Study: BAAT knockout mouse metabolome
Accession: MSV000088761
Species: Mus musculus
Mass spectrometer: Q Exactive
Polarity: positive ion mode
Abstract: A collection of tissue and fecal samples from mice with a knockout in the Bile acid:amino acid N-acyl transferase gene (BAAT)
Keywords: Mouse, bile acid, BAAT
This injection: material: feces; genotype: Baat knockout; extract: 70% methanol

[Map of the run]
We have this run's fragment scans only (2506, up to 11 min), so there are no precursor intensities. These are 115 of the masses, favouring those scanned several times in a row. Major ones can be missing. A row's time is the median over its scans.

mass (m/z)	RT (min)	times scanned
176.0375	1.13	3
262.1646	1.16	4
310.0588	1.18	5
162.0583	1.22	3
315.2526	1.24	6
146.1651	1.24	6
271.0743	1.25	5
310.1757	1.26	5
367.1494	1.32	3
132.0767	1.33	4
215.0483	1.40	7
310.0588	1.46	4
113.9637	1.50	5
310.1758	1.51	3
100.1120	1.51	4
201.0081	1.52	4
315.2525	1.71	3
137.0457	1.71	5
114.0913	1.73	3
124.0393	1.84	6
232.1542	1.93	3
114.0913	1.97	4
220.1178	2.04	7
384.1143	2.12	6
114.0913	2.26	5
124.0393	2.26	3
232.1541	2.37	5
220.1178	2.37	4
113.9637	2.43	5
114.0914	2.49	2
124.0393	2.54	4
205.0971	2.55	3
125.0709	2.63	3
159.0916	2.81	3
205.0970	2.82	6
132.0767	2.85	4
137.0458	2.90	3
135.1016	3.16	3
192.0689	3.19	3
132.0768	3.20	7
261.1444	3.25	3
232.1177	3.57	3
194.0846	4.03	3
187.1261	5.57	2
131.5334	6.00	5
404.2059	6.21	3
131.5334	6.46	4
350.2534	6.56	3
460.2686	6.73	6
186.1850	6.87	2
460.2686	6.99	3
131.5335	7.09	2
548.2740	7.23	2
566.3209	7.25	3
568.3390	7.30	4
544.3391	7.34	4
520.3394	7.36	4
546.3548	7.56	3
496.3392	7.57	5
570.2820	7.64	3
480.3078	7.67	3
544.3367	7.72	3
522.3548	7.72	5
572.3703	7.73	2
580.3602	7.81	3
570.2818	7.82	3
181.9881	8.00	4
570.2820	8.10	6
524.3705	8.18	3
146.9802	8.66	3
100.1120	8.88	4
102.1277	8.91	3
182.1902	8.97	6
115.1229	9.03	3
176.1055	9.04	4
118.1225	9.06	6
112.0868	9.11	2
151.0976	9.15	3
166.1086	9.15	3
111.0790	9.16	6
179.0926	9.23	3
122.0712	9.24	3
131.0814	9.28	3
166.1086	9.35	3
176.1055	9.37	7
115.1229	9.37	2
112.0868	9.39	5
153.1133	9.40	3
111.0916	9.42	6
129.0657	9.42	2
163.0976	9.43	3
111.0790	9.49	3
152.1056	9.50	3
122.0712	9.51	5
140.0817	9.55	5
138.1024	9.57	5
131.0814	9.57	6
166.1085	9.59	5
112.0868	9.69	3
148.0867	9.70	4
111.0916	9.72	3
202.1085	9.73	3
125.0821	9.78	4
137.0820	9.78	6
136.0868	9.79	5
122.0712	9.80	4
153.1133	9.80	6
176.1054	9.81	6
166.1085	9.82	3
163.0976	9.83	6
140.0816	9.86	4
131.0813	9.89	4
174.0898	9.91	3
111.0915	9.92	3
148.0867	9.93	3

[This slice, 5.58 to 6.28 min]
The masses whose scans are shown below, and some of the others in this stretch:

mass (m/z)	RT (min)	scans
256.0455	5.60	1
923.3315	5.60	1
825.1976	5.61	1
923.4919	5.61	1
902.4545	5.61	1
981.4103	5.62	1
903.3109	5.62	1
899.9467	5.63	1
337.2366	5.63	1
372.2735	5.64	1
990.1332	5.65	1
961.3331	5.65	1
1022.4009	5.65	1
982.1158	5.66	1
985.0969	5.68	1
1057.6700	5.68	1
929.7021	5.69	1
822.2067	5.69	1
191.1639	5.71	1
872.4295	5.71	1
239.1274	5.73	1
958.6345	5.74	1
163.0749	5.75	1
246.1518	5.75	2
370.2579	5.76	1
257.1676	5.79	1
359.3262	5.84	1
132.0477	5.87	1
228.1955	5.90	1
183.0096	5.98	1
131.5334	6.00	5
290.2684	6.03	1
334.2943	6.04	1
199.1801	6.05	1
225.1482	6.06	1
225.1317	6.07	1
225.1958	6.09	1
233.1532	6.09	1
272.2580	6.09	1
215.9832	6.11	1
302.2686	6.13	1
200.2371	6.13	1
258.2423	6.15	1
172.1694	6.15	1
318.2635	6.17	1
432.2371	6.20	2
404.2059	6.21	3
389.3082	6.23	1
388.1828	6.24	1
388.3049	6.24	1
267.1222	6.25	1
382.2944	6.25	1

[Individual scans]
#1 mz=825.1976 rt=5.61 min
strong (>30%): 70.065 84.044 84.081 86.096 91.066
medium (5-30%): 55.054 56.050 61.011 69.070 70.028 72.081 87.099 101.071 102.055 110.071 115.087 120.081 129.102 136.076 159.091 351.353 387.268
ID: Fragments with one fitting formula: 136.076 C8H10NO+, 115.087 C5H11N2O+, 110.071 C5H8N3+, 102.055 C4H8NO2+, 101.071 C4H9N2O+, 86.096 C5H12N+, 84.081 C5H10N+, 84.044 C4H6NO+, 72.081 C4H10N+, 70.065 C4H8N+, 70.028 C3H4NO+, 69.070 C5H9+, 56.050 C3H6N+, 55.054 C4H7+.

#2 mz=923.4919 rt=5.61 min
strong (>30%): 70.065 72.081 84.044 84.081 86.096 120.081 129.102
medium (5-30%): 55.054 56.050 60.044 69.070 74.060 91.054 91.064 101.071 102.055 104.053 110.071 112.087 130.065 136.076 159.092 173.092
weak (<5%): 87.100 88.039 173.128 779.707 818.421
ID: Fragments with one fitting formula: 173.092 C7H13N2O3+, 159.092 C10H11N2+, 136.076 C8H10NO+, 130.065 C9H8N+, 112.087 C5H10N3+, 110.071 C5H8N3+, 102.055 C4H8NO2+, 101.071 C4H9N2O+, 91.054 C7H7+, 86.096 C5H12N+, 84.081 C5H10N+, 84.044 C4H6NO+, 74.060 C3H8NO+, 72.081 C4H10N+, 70.065 C4H8N+, 69.070 C5H9+, 60.044 C2H6NO+, 56.050 C3H6N+, 55.054 C4H7+.

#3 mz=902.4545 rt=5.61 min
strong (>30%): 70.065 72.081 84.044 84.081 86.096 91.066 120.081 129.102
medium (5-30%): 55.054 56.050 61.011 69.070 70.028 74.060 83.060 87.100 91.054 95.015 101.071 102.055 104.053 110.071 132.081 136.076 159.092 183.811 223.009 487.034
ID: Fragments with one fitting formula: 159.092 C10H11N2+, 136.076 C8H10NO+, 132.081 C9H10N+, 110.071 C5H8N3+, 102.055 C4H8NO2+, 101.071 C4H9N2O+, 91.054 C7H7+, 86.096 C5H12N+, 84.081 C5H10N+, 84.044 C4H6NO+, 83.060 C4H7N2+, 74.060 C3H8NO+, 72.081 C4H10N+, 70.065 C4H8N+, 70.028 C3H4NO+, 69.070 C5H9+, 56.050 C3H6N+, 55.054 C4H7+.

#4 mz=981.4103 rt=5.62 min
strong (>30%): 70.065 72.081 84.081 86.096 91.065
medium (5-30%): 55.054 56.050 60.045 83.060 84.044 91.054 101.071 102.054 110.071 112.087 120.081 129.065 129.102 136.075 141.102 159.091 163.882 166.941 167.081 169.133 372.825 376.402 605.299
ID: Fragments with one fitting formula: 169.133 C9H17N2O+, 167.081 C8H11N2O2+, 159.091 C10H11N2+, 141.102 C7H13N2O+, 136.075 C8H10NO+, 129.065 C5H9N2O2+, 112.087 C5H10N3+, 110.071 C5H8N3+, 101.071 C4H9N2O+, 91.054 C7H7+, 86.096 C5H12N+, 84.081 C5H10N+, 84.044 C4H6NO+, 83.060 C4H7N2+, 72.081 C4H10N+, 70.065 C4H8N+, 60.045 C2H6NO+, 56.050 C3H6N+, 55.054 C4H7+.

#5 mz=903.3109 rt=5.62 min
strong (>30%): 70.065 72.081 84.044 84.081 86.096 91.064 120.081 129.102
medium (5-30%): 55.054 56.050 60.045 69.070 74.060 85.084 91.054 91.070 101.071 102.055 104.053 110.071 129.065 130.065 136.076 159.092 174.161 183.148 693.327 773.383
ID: Fragments with one fitting formula: 159.092 C10H11N2+, 136.076 C8H10NO+, 130.065 C9H8N+, 110.071 C5H8N3+, 102.055 C4H8NO2+, 101.071 C4H9N2O+, 91.054 C7H7+, 86.096 C5H12N+, 84.081 C5H10N+, 84.044 C4H6NO+, 74.060 C3H8NO+, 72.081 C4H10N+, 70.065 C4H8N+, 69.070 C5H9+, 60.045 C2H6NO+, 56.050 C3H6N+, 55.054 C4H7+.

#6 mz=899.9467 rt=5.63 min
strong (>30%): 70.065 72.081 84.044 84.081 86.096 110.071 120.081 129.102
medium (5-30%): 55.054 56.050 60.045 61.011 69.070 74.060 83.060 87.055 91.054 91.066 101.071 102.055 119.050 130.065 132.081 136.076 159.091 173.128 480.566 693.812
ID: Fragments with one fitting formula: 173.128 C8H17N2O2+, 159.091 C10H11N2+, 136.076 C8H10NO+, 132.081 C9H10N+, 130.065 C9H8N+, 110.071 C5H8N3+, 102.055 C4H8NO2+, 101.071 C4H9N2O+, 91.054 C7H7+, 87.055 C3H7N2O+, 86.096 C5H12N+, 84.081 C5H10N+, 84.044 C4H6NO+, 83.060 C4H7N2+, 74.060 C3H8NO+, 72.081 C4H10N+, 70.065 C4H8N+, 69.070 C5H9+, 60.045 C2H6NO+, 56.050 C3H6N+, 55.054 C4H7+.

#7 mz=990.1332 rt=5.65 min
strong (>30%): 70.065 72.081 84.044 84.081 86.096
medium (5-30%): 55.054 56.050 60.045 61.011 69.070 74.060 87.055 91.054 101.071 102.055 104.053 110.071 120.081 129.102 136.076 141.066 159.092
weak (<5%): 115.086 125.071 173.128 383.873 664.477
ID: Fragments with one fitting formula: 159.092 C10H11N2+, 141.066 C6H9N2O2+, 136.076 C8H10NO+, 110.071 C5H8N3+, 102.055 C4H8NO2+, 101.071 C4H9N2O+, 91.054 C7H7+, 87.055 C3H7N2O+, 86.096 C5H12N+, 84.081 C5H10N+, 84.044 C4H6NO+, 74.060 C3H8NO+, 72.081 C4H10N+, 70.065 C4H8N+, 69.070 C5H9+, 60.045 C2H6NO+, 56.050 C3H6N+, 55.054 C4H7+.

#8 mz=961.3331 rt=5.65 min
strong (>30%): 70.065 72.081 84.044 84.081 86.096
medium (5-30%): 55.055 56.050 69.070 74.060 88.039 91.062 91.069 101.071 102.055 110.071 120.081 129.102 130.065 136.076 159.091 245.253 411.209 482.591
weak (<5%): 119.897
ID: Fragments with one fitting formula: 136.076 C8H10NO+, 130.065 C9H8N+, 110.071 C5H8N3+, 102.055 C4H8NO2+, 101.071 C4H9N2O+, 88.039 C3H6NO2+, 86.096 C5H12N+, 84.081 C5H10N+, 84.044 C4H6NO+, 74.060 C3H8NO+, 72.081 C4H10N+, 70.065 C4H8N+, 69.070 C5H9+, 56.050 C3H6N+, 55.055 C4H7+.

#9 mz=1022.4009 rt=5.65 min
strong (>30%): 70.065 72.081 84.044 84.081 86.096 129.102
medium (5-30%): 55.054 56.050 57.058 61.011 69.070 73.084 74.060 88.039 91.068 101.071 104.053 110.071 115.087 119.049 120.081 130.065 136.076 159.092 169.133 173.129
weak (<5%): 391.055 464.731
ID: Fragments with one fitting formula: 173.129 C8H17N2O2+, 169.133 C9H17N2O+, 159.092 C10H11N2+, 136.076 C8H10NO+, 130.065 C9H8N+, 115.087 C5H11N2O+, 110.071 C5H8N3+, 101.071 C4H9N2O+, 88.039 C3H6NO2+, 86.096 C5H12N+, 84.081 C5H10N+, 84.044 C4H6NO+, 74.060 C3H8NO+, 72.081 C4H10N+, 70.065 C4H8N+, 69.070 C5H9+, 56.050 C3H6N+, 55.054 C4H7+.

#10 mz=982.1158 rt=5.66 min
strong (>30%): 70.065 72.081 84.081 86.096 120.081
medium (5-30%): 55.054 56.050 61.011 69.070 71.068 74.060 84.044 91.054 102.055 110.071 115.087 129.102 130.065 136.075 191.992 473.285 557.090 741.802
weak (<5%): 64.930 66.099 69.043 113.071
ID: Fragments with one fitting formula: 136.075 C8H10NO+, 130.065 C9H8N+, 115.087 C5H11N2O+, 110.071 C5H8N3+, 102.055 C4H8NO2+, 91.054 C7H7+, 86.096 C5H12N+, 84.081 C5H10N+, 84.044 C4H6NO+, 74.060 C3H8NO+, 72.081 C4H10N+, 70.065 C4H8N+, 69.070 C5H9+, 56.050 C3H6N+, 55.054 C4H7+.

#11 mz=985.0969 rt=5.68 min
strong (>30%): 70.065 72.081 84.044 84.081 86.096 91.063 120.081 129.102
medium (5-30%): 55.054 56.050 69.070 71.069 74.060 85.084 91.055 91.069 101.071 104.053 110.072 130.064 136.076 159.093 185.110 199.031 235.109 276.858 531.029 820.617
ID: Fragments with one fitting formula: 101.071 C4H9N2O+, 86.096 C5H12N+, 84.081 C5H10N+, 84.044 C4H6NO+, 74.060 C3H8NO+, 72.081 C4H10N+, 70.065 C4H8N+, 69.070 C5H9+, 56.050 C3H6N+, 55.054 C4H7+.

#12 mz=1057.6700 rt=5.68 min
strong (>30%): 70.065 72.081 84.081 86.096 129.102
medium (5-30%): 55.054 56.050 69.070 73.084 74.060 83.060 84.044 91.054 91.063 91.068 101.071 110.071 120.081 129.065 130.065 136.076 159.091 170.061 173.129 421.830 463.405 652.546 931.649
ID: Fragments with one fitting formula: 159.091 C10H11N2+, 136.076 C8H10NO+, 130.065 C9H8N+, 129.065 C5H9N2O2+, 110.071 C5H8N3+, 101.071 C4H9N2O+, 91.054 C7H7+, 86.096 C5H12N+, 84.081 C5H10N+, 84.044 C4H6NO+, 83.060 C4H7N2+, 74.060 C3H8NO+, 72.081 C4H10N+, 70.065 C4H8N+, 69.070 C5H9+, 56.050 C3H6N+, 55.054 C4H7+.

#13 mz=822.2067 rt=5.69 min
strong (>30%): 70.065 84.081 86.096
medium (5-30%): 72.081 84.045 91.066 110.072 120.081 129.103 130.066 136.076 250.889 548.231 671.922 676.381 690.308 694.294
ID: Fragments with one fitting formula: 136.076 C8H10NO+, 110.072 C5H8N3+, 86.096 C5H12N+, 84.081 C5H10N+, 84.045 C4H6NO+, 72.081 C4H10N+, 70.065 C4H8N+.

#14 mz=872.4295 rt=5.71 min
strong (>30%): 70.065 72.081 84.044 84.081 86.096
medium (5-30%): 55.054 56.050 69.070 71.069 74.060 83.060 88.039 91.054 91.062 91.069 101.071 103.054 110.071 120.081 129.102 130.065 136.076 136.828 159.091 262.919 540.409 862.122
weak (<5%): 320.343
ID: Fragments with one fitting formula: 159.091 C10H11N2+, 136.076 C8H10NO+, 130.065 C9H8N+, 110.071 C5H8N3+, 103.054 C8H7+, 101.071 C4H9N2O+, 91.054 C7H7+, 88.039 C3H6NO2+, 86.096 C5H12N+, 84.081 C5H10N+, 84.044 C4H6NO+, 83.060 C4H7N2+, 74.060 C3H8NO+, 72.081 C4H10N+, 70.065 C4H8N+, 69.070 C5H9+, 56.050 C3H6N+, 55.054 C4H7+.

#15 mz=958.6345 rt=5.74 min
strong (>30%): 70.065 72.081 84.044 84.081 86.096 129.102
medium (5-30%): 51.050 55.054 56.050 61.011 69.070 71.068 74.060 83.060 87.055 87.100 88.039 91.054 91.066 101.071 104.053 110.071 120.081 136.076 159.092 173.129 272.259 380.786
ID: Fragments with one fitting formula: 159.092 C10H11N2+, 136.076 C8H10NO+, 110.071 C5H8N3+, 101.071 C4H9N2O+, 91.054 C7H7+, 88.039 C3H6NO2+, 87.055 C3H7N2O+, 86.096 C5H12N+, 84.081 C5H10N+, 84.044 C4H6NO+, 83.060 C4H7N2+, 74.060 C3H8NO+, 72.081 C4H10N+, 70.065 C4H8N+, 69.070 C5H9+, 56.050 C3H6N+, 55.054 C4H7+.

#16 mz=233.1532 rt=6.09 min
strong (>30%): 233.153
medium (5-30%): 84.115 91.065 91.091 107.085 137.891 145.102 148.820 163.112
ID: Best ion formula, uncertain: C15H21O2+.

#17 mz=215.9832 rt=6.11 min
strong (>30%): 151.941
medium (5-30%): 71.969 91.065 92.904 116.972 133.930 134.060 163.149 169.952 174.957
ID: Likely inorganic or metal-containing ion. Confidence 0.80.

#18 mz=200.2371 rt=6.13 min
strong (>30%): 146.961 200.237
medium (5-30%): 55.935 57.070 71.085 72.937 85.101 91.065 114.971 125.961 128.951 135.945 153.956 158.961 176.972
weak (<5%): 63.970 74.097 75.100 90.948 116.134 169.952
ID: Composition C13H30N+; not identified further.

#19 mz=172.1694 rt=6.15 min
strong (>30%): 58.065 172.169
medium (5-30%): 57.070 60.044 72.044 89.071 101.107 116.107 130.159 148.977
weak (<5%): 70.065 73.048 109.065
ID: Tentatively N,N-Dibutylacetamide, CCCCN(CCCC)C(C)=O (C10H21NO, [M+H]+). Confidence 0.62.
Structure candidates for C10H21NO [M+H]+, most likely first: N,N-Dibutylacetamide, CCCCN(CCCC)C(C)=O (0.62) | none of these (0.38)
Fragment ions: m/z 57.070 C4H9+ | m/z 58.065 C3H8N+ | m/z 60.044 C2H6NO+ | m/z 70.065 C4H8N+ | m/z 72.044 C3H6NO+ | m/z 116.107 C6H14NO+ (loss of C4H8) | m/z 130.159 C8H20N+ (loss of C2H2O) | m/z 172.169 precursor

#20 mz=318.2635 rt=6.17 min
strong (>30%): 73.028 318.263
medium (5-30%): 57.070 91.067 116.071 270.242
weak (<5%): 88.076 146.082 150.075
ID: Best ion formula, uncertain: C17H36NO4+. Confidence 0.88.
Fragment ions: m/z 57.070 C4H9+ | m/z 73.028 C3H5O2+ | m/z 88.076 C4H10NO+ | m/z 116.071 C5H10NO2+ | m/z 146.082 C6H12NO3+ | m/z 150.075 C5H12NO4+ | m/z 270.242 C16H32NO2+ (loss of CH4O2) | m/z 318.263 precursor

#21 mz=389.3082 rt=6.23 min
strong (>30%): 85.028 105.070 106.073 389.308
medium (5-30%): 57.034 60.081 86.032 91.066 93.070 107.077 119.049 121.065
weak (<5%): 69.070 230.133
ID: Best ion formula, uncertain: C21H42NO5+. The selected precursor is its M+1 isotope peak. Confidence 0.55.

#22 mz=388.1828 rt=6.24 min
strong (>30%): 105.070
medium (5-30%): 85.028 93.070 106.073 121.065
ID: C22H27O6+; most likely C22H26O6 as [M+H]+. No structure assigned. The selected precursor is its M+1 isotope peak. Confidence 0.77.

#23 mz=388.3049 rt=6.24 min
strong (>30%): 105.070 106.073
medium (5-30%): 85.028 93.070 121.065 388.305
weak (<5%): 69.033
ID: Composition C21H42NO5+; not identified further. Confidence 0.91. Class: Fatty Acyls. This scan alone may not settle the call.
Fragment ions: m/z 69.033 C4H5O+ | m/z 85.028 C4H5O2+ | m/z 93.070 C7H9+ | m/z 105.070 C8H9+ | m/z 121.065 C8H9O+ | m/z 388.305 precursor

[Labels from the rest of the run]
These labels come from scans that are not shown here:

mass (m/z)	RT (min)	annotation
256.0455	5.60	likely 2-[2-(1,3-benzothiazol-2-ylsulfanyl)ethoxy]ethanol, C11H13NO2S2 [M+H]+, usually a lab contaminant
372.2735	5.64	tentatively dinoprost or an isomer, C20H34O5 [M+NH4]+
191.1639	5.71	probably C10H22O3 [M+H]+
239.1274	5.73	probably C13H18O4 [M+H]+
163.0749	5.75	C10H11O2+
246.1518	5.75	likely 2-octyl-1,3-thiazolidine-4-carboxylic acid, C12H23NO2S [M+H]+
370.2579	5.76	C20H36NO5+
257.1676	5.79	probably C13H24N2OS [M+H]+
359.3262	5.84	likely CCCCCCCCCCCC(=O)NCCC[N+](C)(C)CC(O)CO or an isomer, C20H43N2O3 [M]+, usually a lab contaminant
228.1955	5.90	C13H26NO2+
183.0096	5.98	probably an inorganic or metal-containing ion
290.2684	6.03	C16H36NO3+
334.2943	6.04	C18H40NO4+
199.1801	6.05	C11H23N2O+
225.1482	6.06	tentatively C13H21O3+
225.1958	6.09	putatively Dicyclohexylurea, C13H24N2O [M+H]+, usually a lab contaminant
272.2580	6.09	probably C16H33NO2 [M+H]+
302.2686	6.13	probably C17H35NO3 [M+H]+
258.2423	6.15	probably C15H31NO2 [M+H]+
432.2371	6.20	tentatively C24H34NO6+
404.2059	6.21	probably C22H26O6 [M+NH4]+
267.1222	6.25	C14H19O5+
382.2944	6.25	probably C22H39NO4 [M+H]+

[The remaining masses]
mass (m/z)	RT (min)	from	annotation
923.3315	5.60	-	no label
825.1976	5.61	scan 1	no label
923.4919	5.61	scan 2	no label
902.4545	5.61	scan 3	no label
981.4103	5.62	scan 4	no label
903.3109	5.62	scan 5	no label
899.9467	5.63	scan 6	no label
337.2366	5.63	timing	probably [M+H-H2O]+ of the molecule that gives 372.2735 (tentatively dinoprost or an isomer)
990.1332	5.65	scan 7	no label
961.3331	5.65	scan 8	no label
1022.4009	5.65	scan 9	no label
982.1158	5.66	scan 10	no label
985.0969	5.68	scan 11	no label
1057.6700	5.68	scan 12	no label
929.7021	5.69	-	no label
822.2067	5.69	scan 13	no label
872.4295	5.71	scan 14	no label
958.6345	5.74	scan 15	no label
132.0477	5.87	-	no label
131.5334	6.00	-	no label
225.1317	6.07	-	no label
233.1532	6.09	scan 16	tentatively C15H21O2+
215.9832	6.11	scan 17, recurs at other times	probably an inorganic or metal-containing ion (perhaps background, or a peak's tail)
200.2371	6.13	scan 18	probably C13H30N+
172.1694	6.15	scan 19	tentatively N,N-Dibutylacetamide, C10H21NO [M+H]+, usually a lab contaminant
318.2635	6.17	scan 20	tentatively C17H36NO4+
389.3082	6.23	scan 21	perhaps an isotope peak of C21H42NO5+
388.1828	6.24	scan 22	perhaps an isotope peak of C22H27O6+
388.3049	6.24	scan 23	probably C21H42NO5+

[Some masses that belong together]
- At 5.64 min, 2 masses probably come from one molecule, tentatively dinoprost or an isomer (C20H34O5): 372.2735 [M+NH4]+ and 337.2366 [M+H-H2O]+.